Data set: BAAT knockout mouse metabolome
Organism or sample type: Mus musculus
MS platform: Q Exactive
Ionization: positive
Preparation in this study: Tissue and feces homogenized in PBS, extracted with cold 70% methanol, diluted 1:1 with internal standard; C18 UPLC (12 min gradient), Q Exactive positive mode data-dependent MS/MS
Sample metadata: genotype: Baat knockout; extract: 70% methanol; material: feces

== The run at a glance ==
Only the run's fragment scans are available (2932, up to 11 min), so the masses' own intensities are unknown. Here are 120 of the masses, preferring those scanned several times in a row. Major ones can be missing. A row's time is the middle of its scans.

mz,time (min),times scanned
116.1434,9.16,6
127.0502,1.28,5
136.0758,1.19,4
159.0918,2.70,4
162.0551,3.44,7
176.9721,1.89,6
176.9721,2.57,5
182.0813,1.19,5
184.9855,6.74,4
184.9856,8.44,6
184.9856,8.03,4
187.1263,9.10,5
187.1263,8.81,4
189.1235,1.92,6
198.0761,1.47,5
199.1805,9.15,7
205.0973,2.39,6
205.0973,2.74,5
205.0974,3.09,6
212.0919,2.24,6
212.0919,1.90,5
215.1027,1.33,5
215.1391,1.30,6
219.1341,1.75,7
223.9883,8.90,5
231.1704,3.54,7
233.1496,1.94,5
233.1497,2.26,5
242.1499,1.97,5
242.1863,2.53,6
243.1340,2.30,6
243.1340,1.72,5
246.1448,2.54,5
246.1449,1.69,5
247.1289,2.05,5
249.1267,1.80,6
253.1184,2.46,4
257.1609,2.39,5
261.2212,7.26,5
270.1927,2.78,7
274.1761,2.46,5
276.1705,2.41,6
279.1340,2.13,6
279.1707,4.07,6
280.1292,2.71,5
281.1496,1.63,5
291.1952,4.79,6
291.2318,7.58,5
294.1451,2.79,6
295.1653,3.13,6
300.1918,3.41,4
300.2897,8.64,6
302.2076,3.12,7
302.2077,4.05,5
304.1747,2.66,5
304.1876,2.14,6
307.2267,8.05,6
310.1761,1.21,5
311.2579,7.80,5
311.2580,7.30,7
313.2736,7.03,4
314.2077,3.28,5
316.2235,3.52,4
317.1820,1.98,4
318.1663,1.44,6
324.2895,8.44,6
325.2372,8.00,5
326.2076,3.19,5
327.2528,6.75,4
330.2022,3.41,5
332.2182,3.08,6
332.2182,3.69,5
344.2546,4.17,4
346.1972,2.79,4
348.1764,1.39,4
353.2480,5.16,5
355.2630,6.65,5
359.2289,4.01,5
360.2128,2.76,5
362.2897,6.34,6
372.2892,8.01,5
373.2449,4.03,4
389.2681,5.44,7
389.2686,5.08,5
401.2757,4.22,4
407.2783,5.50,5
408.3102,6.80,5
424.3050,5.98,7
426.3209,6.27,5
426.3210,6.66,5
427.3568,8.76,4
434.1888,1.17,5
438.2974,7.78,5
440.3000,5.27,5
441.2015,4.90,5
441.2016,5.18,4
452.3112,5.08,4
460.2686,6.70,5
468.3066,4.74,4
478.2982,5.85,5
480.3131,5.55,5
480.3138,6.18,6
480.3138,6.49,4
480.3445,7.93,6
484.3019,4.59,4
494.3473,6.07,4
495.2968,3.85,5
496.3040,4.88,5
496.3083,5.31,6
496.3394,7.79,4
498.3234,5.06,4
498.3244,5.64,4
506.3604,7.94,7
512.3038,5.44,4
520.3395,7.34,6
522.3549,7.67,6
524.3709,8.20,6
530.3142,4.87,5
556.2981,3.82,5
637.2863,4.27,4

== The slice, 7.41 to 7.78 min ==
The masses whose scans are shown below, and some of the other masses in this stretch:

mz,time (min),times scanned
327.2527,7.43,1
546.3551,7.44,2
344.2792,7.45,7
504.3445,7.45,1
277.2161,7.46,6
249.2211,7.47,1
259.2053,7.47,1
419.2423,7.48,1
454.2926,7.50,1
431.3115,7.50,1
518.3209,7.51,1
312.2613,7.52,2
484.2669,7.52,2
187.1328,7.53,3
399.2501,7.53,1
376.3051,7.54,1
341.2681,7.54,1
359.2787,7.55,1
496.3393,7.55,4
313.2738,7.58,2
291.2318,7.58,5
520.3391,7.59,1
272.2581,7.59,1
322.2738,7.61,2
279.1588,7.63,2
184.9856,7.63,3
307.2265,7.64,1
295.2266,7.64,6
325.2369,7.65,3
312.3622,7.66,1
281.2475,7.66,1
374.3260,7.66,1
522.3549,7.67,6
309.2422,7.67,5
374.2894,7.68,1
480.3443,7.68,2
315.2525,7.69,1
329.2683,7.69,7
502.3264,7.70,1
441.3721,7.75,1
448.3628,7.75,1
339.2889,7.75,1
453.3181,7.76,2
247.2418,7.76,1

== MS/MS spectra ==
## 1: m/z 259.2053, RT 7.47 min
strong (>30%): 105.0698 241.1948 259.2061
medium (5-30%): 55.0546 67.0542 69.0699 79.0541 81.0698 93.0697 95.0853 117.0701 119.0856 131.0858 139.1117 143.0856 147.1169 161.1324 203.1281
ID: Composition C18H27O+; not identified further.
Peak assignments: 55.0546: C4H7+; 67.0542: C5H7+; 69.0699: C5H9+; 79.0541: C6H7+; 81.0698: C6H9+; 93.0697: C7H9+; 95.0853: C7H11+; 105.0698: C8H9+; 117.0701: C9H9+; 119.0856: C9H11+; 131.0858: C10H11+; 139.1117: C9H15O+; 143.0856: C11H11+; 147.1169: C11H15+; 161.1324: C12H17+ loss of C6H10O; 241.1948: C18H25+ loss of H2O; 259.2061: precursor

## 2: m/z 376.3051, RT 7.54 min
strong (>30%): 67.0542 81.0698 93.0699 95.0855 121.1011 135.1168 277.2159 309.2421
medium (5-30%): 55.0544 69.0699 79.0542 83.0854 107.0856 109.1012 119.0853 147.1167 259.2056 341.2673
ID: C20H42NO5+; most likely C20H38O5 as [M+NH4]+. No structure assigned. Class: Fatty Acyls.
Peak assignments: 55.0544: C4H7+; 67.0542: C5H7+; 69.0699: C5H9+; 79.0542: C6H7+; 81.0698: C6H9+; 83.0854: C6H11+; 93.0699: C7H9+; 95.0855: C7H11+; 107.0856: C8H11+; 109.1012: C8H13+; 119.0853: C9H11+; 121.1011: C9H13+; 135.1168: C10H15+; 147.1167: C11H15+; 259.2056: C18H27O+; 277.2159: C18H29O2+; 309.2421: C19H33O3+; 341.2673: C20H37O4+ loss of H2O + NH3

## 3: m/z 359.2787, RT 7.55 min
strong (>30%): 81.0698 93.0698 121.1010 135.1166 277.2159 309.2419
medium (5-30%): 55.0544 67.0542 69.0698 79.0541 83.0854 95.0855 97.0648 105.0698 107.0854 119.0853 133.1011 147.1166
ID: Elutes with scan 2, and together they fit one molecule, C20H38O5, as [M+NH4]+ there and [M+H]+ here. So this ion is probably C20H39O5+.
Peak assignments: 55.0544: C4H7+; 67.0542: C5H7+; 69.0698: C5H9+; 79.0541: C6H7+; 81.0698: C6H9+; 83.0854: C6H11+; 93.0698: C7H9+; 95.0855: C7H11+; 97.0648: C6H9O+; 105.0698: C8H9+; 107.0854: C8H11+; 119.0853: C9H11+; 121.1010: C9H13+; 133.1011: C10H13+; 135.1166: C10H15+; 147.1166: C11H15+; 277.2159: C18H29O2+; 309.2419: C19H33O3+

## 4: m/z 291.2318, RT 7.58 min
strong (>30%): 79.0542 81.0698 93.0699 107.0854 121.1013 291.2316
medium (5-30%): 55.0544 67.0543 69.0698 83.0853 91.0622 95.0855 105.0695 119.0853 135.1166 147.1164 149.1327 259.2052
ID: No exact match. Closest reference: FA 18:4 ([M+H]+ 277.2162), shifted by +14.0157 (+CH2). That gives C19H30O2 ([M+H]+). Most simply one more CH2 (methylated form or homolog), position undetermined. The link is tentative.
Peak assignments: 55.0544: C4H7+; 67.0543: C5H7+; 69.0698: C5H9+; 79.0542: C6H7+; 81.0698: C6H9+; 83.0853: C6H11+; 93.0699: C7H9+; 95.0855: C7H11+; 105.0695: C8H9+; 107.0854: C8H11+; 119.0853: C9H11+; 121.1013: C9H13+; 135.1166: C10H15+; 147.1164: C11H15+; 149.1327: C11H17+; 259.2052: C18H27O+ loss of CH4O; 291.2316: precursor

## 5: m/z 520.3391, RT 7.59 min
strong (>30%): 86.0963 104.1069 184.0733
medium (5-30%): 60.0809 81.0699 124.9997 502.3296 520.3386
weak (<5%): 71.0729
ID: Fragments are those of a lysophosphatidylcholine. Mass fits LPC 18:2, C26H50NO7P, as [M+H]+.
Peak assignments: 60.0809: C3H10N+; 81.0699: C6H9+; 86.0963: C5H12N+; 104.1069: C5H14NO+; 124.9997: C2H6O4P+; 184.0733: C5H15NO4P+; 502.3296: C26H49NO6P+ loss of H2O; 520.3386: precursor

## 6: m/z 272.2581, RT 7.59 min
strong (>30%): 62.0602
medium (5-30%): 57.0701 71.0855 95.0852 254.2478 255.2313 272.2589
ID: Level 2: Myristoyl Ethanolamide | C16H33NO2 | [M+H]+ | CCCCCCCCCCCCCC(=O)NCCO Branching and double-bond position are not determined by this spectrum. Class: Organonitrogen compounds.
Peak assignments: 57.0701: C4H9+; 62.0602: C2H8NO+; 71.0855: C5H11+; 95.0852: C7H11+; 254.2478: C16H32NO+ loss of H2O; 272.2589: precursor

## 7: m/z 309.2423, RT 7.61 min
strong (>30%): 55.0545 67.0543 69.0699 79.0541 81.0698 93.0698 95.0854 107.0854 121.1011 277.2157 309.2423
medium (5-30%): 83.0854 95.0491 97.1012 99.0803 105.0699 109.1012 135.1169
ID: Composition C19H33O3+; not identified further. Class: Fatty Acyls.
Peak assignments: 55.0545: C4H7+; 67.0543: C5H7+; 69.0699: C5H9+; 79.0541: C6H7+; 81.0698: C6H9+; 83.0854: C6H11+; 93.0698: C7H9+; 95.0491: C6H7O+; 95.0854: C7H11+; 97.1012: C7H13+; 99.0803: C6H11O+; 105.0699: C8H9+; 107.0854: C8H11+; 109.1012: C8H13+; 121.1011: C9H13+; 135.1169: C10H15+; 277.2157: C18H29O2+ loss of CH4O; 309.2423: precursor

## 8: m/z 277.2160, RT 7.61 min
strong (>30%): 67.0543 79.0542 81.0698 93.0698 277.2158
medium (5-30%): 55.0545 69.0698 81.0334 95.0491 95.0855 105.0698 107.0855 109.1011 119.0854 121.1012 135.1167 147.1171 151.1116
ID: Composition C18H29O2+; not identified further.
Peak assignments: 55.0545: C4H7+; 67.0543: C5H7+; 69.0698: C5H9+; 79.0542: C6H7+; 81.0334: C5H5O+; 81.0698: C6H9+; 93.0698: C7H9+; 95.0491: C6H7O+; 95.0855: C7H11+; 105.0698: C8H9+; 107.0855: C8H11+; 109.1011: C8H13+; 119.0854: C9H11+; 121.1012: C9H13+; 135.1167: C10H15+; 147.1171: C11H15+; 151.1116: C10H15O+; 277.2158: precursor

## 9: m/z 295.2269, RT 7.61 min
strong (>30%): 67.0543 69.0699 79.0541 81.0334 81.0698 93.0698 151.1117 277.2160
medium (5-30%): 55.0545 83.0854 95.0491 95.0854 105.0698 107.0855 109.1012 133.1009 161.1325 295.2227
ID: Composition C18H31O3+; not identified further.
Peak assignments: 55.0545: C4H7+; 67.0543: C5H7+; 69.0699: C5H9+; 79.0541: C6H7+; 81.0334: C5H5O+; 81.0698: C6H9+; 83.0854: C6H11+; 93.0698: C7H9+; 95.0491: C6H7O+; 95.0854: C7H11+; 105.0698: C8H9+; 107.0855: C8H11+; 109.1012: C8H13+; 133.1009: C10H13+; 151.1117: C10H15O+; 161.1325: C12H17+; 277.2160: C18H29O2+ loss of H2O

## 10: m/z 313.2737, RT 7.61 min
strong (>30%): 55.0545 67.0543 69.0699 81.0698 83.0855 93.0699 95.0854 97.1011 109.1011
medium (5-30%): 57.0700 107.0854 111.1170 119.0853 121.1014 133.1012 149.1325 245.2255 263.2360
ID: Composition C19H37O3+; not identified further.
Peak assignments: 55.0545: C4H7+; 57.0700: C4H9+; 67.0543: C5H7+; 69.0699: C5H9+; 81.0698: C6H9+; 83.0855: C6H11+; 93.0699: C7H9+; 95.0854: C7H11+; 97.1011: C7H13+; 107.0854: C8H11+; 109.1011: C8H13+; 111.1170: C8H15+; 119.0853: C9H11+; 121.1014: C9H13+; 133.1012: C10H13+; 149.1325: C11H17+; 245.2255: C18H29+; 263.2360: C18H31O+

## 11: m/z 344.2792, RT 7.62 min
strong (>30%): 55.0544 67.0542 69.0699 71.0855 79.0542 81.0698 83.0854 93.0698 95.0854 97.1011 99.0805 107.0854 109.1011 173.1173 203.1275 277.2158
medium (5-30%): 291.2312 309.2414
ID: Composition C19H38NO4+; not identified further. Class: Fatty Acyls.
Peak assignments: 55.0544: C4H7+; 67.0542: C5H7+; 69.0699: C5H9+; 71.0855: C5H11+; 79.0542: C6H7+; 81.0698: C6H9+; 83.0854: C6H11+; 93.0698: C7H9+; 95.0854: C7H11+; 97.1011: C7H13+; 99.0805: C6H11O+; 107.0854: C8H11+; 109.1011: C8H13+; 173.1173: C9H17O3+; 203.1275: C10H19O4+; 277.2158: C18H29O2+; 291.2312: C19H31O2+ loss of 2 H2O + NH3; 309.2414: C19H33O3+ loss of H2O + NH3

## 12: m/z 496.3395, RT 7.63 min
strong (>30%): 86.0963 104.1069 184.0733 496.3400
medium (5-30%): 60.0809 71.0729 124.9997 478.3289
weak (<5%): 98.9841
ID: Level 3: LPC 16:0 | C24H50NO7P | [M+H]+.
Peak assignments: 60.0809: C3H10N+; 86.0963: C5H12N+; 98.9841: H4O4P+; 104.1069: C5H14NO+; 124.9997: C2H6O4P+; 184.0733: C5H15NO4P+; 478.3289: C24H49NO6P+ loss of H2O; 496.3400: precursor

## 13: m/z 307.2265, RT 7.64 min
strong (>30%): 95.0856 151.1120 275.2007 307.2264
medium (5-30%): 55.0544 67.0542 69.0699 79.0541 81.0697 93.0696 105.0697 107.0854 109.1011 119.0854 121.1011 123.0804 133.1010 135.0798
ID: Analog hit: FA 18:3;O2 | [M+H-H2O]+ | delta +14.0157 | +CH2. That gives C19H31O3+. Treat the relationship as a lead only.
Peak assignments: 55.0544: C4H7+; 67.0542: C5H7+; 69.0699: C5H9+; 79.0541: C6H7+; 81.0697: C6H9+; 93.0696: C7H9+; 95.0856: C7H11+; 105.0697: C8H9+; 107.0854: C8H11+; 109.1011: C8H13+; 119.0854: C9H11+; 121.1011: C9H13+; 123.0804: C8H11O+; 133.1010: C10H13+; 135.0798: C9H11O+; 151.1120: C10H15O+; 275.2007: C18H27O2+ loss of CH4O; 307.2264: precursor

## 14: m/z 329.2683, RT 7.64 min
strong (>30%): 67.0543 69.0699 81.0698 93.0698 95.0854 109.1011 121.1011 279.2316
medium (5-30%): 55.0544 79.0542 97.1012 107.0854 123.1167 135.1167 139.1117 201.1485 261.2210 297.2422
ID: C19H37O4+; most likely C19H36O4 as [M+H]+. No structure assigned.
Peak assignments: 55.0544: C4H7+; 67.0543: C5H7+; 69.0699: C5H9+; 79.0542: C6H7+; 81.0698: C6H9+; 93.0698: C7H9+; 95.0854: C7H11+; 97.1012: C7H13+; 107.0854: C8H11+; 109.1011: C8H13+; 121.1011: C9H13+; 123.1167: C9H15+; 135.1167: C10H15+; 139.1117: C9H15O+; 201.1485: C11H21O3+; 261.2210: C18H29O+; 279.2316: C18H31O2+; 297.2422: C18H33O3+ loss of CH4O

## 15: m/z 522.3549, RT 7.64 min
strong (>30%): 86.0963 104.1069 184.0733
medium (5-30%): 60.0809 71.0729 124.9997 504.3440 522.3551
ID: LPC 18:1, C26H52NO7P, [M+H]+; lysophosphatidylcholine by its class-specific fragments.
Peak assignments: 60.0809: C3H10N+; 86.0963: C5H12N+; 104.1069: C5H14NO+; 124.9997: C2H6O4P+; 184.0733: C5H15NO4P+; 504.3440: C26H51NO6P+ loss of H2O; 522.3551: precursor

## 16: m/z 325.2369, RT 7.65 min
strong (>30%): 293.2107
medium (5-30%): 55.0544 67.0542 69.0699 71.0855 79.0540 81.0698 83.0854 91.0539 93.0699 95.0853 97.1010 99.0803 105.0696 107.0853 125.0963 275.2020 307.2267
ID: Composition C19H33O4+; not identified further.
Peak assignments: 55.0544: C4H7+; 67.0542: C5H7+; 69.0699: C5H9+; 71.0855: C5H11+; 79.0540: C6H7+; 81.0698: C6H9+; 83.0854: C6H11+; 91.0539: C7H7+; 93.0699: C7H9+; 95.0853: C7H11+; 97.1010: C7H13+; 99.0803: C6H11O+; 105.0696: C8H9+; 107.0853: C8H11+; 125.0963: C8H13O+; 293.2107: C18H29O3+ loss of CH4O; 307.2267: C19H31O3+ loss of H2O

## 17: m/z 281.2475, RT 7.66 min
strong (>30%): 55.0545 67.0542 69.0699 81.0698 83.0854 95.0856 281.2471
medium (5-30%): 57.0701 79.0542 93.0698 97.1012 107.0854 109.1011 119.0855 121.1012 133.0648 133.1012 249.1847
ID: [M+H]+ of C18H32O2. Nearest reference: FA 18:2; the fit is partial. Ambiguous: Chaulmoogric Acid fits too.
Peak assignments: 55.0545: C4H7+; 57.0701: C4H9+; 67.0542: C5H7+; 69.0699: C5H9+; 79.0542: C6H7+; 81.0698: C6H9+; 83.0854: C6H11+; 93.0698: C7H9+; 95.0856: C7H11+; 97.1012: C7H13+; 107.0854: C8H11+; 109.1011: C8H13+; 119.0855: C9H11+; 121.1012: C9H13+; 133.1012: C10H13+; 281.2471: precursor

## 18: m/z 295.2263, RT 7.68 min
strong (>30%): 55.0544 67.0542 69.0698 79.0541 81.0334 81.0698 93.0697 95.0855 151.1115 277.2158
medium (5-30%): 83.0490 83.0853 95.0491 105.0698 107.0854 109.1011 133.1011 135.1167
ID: Composition C18H31O3+; not identified further.
Peak assignments: 55.0544: C4H7+; 67.0542: C5H7+; 69.0698: C5H9+; 79.0541: C6H7+; 81.0334: C5H5O+; 81.0698: C6H9+; 83.0490: C5H7O+; 83.0853: C6H11+; 93.0697: C7H9+; 95.0491: C6H7O+; 95.0855: C7H11+; 105.0698: C8H9+; 107.0854: C8H11+; 109.1011: C8H13+; 133.1011: C10H13+; 135.1167: C10H15+; 151.1115: C10H15O+; 277.2158: C18H29O2+ loss of H2O

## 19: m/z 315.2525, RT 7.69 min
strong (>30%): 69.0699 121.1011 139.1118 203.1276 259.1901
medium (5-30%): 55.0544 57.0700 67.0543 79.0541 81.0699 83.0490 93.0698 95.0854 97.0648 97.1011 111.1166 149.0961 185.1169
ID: Neutral formula C18H34O4 ([M+H]+); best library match Dibutyl sebacate, SMILES CCCCOC(=O)CCCCCCCCC(=O)OCCCC. Class: Lipids and lipid-like molecules > Fatty Acyls.
Peak assignments: 55.0544: C4H7+; 57.0700: C4H9+; 67.0543: C5H7+; 69.0699: C5H9+; 79.0541: C6H7+; 81.0699: C6H9+; 83.0490: C5H7O+; 93.0698: C7H9+; 95.0854: C7H11+; 97.0648: C6H9O+; 97.1011: C7H13+; 111.1166: C8H15+; 121.1011: C9H13+; 139.1118: C9H15O+; 149.0961: C10H13O+; 185.1169: C10H17O3+; 203.1276: C10H19O4+; 259.1901: C14H27O4+ loss of C4H8

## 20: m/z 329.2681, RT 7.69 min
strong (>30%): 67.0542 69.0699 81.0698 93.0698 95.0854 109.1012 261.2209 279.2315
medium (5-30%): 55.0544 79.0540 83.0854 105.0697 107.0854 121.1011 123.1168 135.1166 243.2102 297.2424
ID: Composition C19H37O4+; not identified further.
Peak assignments: 55.0544: C4H7+; 67.0542: C5H7+; 69.0699: C5H9+; 79.0540: C6H7+; 81.0698: C6H9+; 83.0854: C6H11+; 93.0698: C7H9+; 95.0854: C7H11+; 105.0697: C8H9+; 107.0854: C8H11+; 109.1012: C8H13+; 121.1011: C9H13+; 123.1168: C9H15+; 135.1166: C10H15+; 243.2102: C18H27+; 261.2209: C18H29O+; 279.2315: C18H31O2+; 297.2424: C18H33O3+ loss of CH4O

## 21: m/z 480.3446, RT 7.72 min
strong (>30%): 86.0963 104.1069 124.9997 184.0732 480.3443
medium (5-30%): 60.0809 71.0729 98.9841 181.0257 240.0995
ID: Composition C24H51NO6P+; not identified further. Class: Glycerophospholipids.
Peak assignments: 60.0809: C3H10N+; 86.0963: C5H12N+; 98.9841: H4O4P+; 104.1069: C5H14NO+; 124.9997: C2H6O4P+; 181.0257: C5H10O5P+; 184.0732: C5H15NO4P+; 240.0995: C8H19NO5P+; 480.3443: precursor

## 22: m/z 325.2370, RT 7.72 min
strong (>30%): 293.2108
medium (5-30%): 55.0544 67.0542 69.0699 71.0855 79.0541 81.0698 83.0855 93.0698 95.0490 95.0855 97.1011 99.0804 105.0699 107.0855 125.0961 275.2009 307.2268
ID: Composition C19H33O4+; not identified further.
Peak assignments: 55.0544: C4H7+; 67.0542: C5H7+; 69.0699: C5H9+; 71.0855: C5H11+; 79.0541: C6H7+; 81.0698: C6H9+; 83.0855: C6H11+; 93.0698: C7H9+; 95.0490: C6H7O+; 95.0855: C7H11+; 97.1011: C7H13+; 99.0804: C6H11O+; 105.0699: C8H9+; 107.0855: C8H11+; 125.0961: C8H13O+; 275.2009: C18H27O2+; 293.2108: C18H29O3+ loss of CH4O; 307.2268: C19H31O3+ loss of H2O

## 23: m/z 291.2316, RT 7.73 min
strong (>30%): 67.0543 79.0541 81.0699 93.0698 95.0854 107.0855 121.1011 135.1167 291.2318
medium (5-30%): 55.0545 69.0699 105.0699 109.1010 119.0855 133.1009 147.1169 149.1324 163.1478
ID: Composition C19H31O2+; not identified further. Class: Fatty Acyls.
Peak assignments: 55.0545: C4H7+; 67.0543: C5H7+; 69.0699: C5H9+; 79.0541: C6H7+; 81.0699: C6H9+; 93.0698: C7H9+; 95.0854: C7H11+; 105.0699: C8H9+; 107.0855: C8H11+; 109.1010: C8H13+; 119.0855: C9H11+; 121.1011: C9H13+; 133.1009: C10H13+; 135.1167: C10H15+; 147.1169: C11H15+; 149.1324: C11H17+; 163.1478: C12H19+; 291.2318: precursor

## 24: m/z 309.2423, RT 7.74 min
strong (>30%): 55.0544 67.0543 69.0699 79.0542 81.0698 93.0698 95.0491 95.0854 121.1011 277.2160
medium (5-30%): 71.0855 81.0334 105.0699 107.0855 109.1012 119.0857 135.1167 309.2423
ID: Composition C19H33O3+; not identified further. Class: Fatty Acyls.
Peak assignments: 55.0544: C4H7+; 67.0543: C5H7+; 69.0699: C5H9+; 71.0855: C5H11+; 79.0542: C6H7+; 81.0334: C5H5O+; 81.0698: C6H9+; 93.0698: C7H9+; 95.0491: C6H7O+; 95.0854: C7H11+; 105.0699: C8H9+; 107.0855: C8H11+; 109.1012: C8H13+; 119.0857: C9H11+; 121.1011: C9H13+; 135.1167: C10H15+; 277.2160: C18H29O2+ loss of CH4O; 309.2423: precursor

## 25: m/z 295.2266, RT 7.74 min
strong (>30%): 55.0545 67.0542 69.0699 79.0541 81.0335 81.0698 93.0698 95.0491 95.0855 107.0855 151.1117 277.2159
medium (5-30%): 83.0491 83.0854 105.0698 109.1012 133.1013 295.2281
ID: Composition C18H31O3+; not identified further.
Peak assignments: 55.0545: C4H7+; 67.0542: C5H7+; 69.0699: C5H9+; 79.0541: C6H7+; 81.0335: C5H5O+; 81.0698: C6H9+; 83.0491: C5H7O+; 83.0854: C6H11+; 93.0698: C7H9+; 95.0491: C6H7O+; 95.0855: C7H11+; 105.0698: C8H9+; 107.0855: C8H11+; 109.1012: C8H13+; 133.1013: C10H13+; 151.1117: C10H15O+; 277.2159: C18H29O2+ loss of H2O; 295.2281: precursor

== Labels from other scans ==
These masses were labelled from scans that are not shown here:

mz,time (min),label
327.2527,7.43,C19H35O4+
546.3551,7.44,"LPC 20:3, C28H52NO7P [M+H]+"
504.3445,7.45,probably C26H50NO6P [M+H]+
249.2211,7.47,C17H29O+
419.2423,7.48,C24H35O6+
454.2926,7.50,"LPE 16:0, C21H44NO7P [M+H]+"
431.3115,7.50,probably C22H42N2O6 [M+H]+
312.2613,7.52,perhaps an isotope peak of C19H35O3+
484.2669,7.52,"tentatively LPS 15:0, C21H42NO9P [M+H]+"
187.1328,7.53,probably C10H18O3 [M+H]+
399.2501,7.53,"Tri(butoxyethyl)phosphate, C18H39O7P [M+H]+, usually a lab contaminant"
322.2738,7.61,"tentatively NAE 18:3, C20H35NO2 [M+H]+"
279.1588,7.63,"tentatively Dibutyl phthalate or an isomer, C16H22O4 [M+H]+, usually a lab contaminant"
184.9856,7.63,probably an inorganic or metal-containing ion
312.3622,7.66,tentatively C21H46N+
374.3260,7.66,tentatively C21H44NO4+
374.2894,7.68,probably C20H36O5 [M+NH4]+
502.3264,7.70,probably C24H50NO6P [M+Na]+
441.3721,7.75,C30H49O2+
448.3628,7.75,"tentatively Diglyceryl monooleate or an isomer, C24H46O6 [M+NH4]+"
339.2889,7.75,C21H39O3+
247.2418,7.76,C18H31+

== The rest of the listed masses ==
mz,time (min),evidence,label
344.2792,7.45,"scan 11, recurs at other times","C19H38NO4+ (perhaps background, or a peak's tail)"
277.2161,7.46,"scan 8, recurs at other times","C18H29O2+ (perhaps background, or a peak's tail)"
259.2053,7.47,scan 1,C18H27O+
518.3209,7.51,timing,probably [M+Na]+ of the molecule that gives 496.3393 (LPC 16:0)
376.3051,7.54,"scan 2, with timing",probably [M+NH4]+ of the molecule that gives 359.2787 (C20H38O5)
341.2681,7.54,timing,probably [M+H-H2O]+ of the molecule that gives 359.2787 (C20H38O5)
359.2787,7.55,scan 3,probably C20H38O5 [M+H]+
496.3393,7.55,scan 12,"LPC 16:0, C24H50NO7P [M+H]+"
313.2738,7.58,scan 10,C19H37O3+
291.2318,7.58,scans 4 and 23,probably C19H30O2 [M+H]+
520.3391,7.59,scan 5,"LPC 18:2, C26H50NO7P [M+H]+"
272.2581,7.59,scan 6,"putatively Myristoyl Ethanolamide or an isomer, C16H33NO2 [M+H]+"
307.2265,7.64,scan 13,C19H31O3+
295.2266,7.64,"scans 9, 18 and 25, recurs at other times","C18H31O3+ (perhaps background, or a peak's tail)"
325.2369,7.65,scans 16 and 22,C19H33O4+
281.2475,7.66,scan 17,"tentatively FA 18:2 or an isomer, C18H32O2 [M+H]+"
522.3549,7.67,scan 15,"LPC 18:1, C26H52NO7P [M+H]+"
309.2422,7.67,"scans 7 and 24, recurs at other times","C19H33O3+ (perhaps background, or a peak's tail)"
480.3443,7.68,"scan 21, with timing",probably [M+H]+ of the molecule that gives 502.3264 (C24H50NO6P)
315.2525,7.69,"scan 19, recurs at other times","putatively Dibutyl sebacate, C18H34O4 [M+H]+, usually a lab contaminant (perhaps background, or a peak's tail)"
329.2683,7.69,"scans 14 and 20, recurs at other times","probably C19H36O4 [M+H]+ (perhaps background, or a peak's tail)"
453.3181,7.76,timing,probably [M+Na]+ of the molecule that gives 448.3628 (tentatively Diglyceryl monooleate or an isomer)

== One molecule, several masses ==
- At 7.55 min, 3 masses probably come from one molecule, C20H38O5: 359.2787 [M+H]+, 376.3051 [M+NH4]+ and 341.2681 [M+H-H2O]+.
- At 7.55 min, 2 masses probably come from one molecule, LPC 16:0 (C24H50NO7P): 496.3393 [M+H]+ and 518.3209 [M+Na]+.
- At 7.70 min, 2 masses probably come from one molecule, C24H50NO6P: 502.3264 [M+Na]+ and 480.3443 [M+H]+.
- At 7.75 min, 2 masses probably come from one molecule, tentatively Diglyceryl monooleate or an isomer (C24H46O6): 448.3628 [M+NH4]+ and 453.3181 [M+Na]+.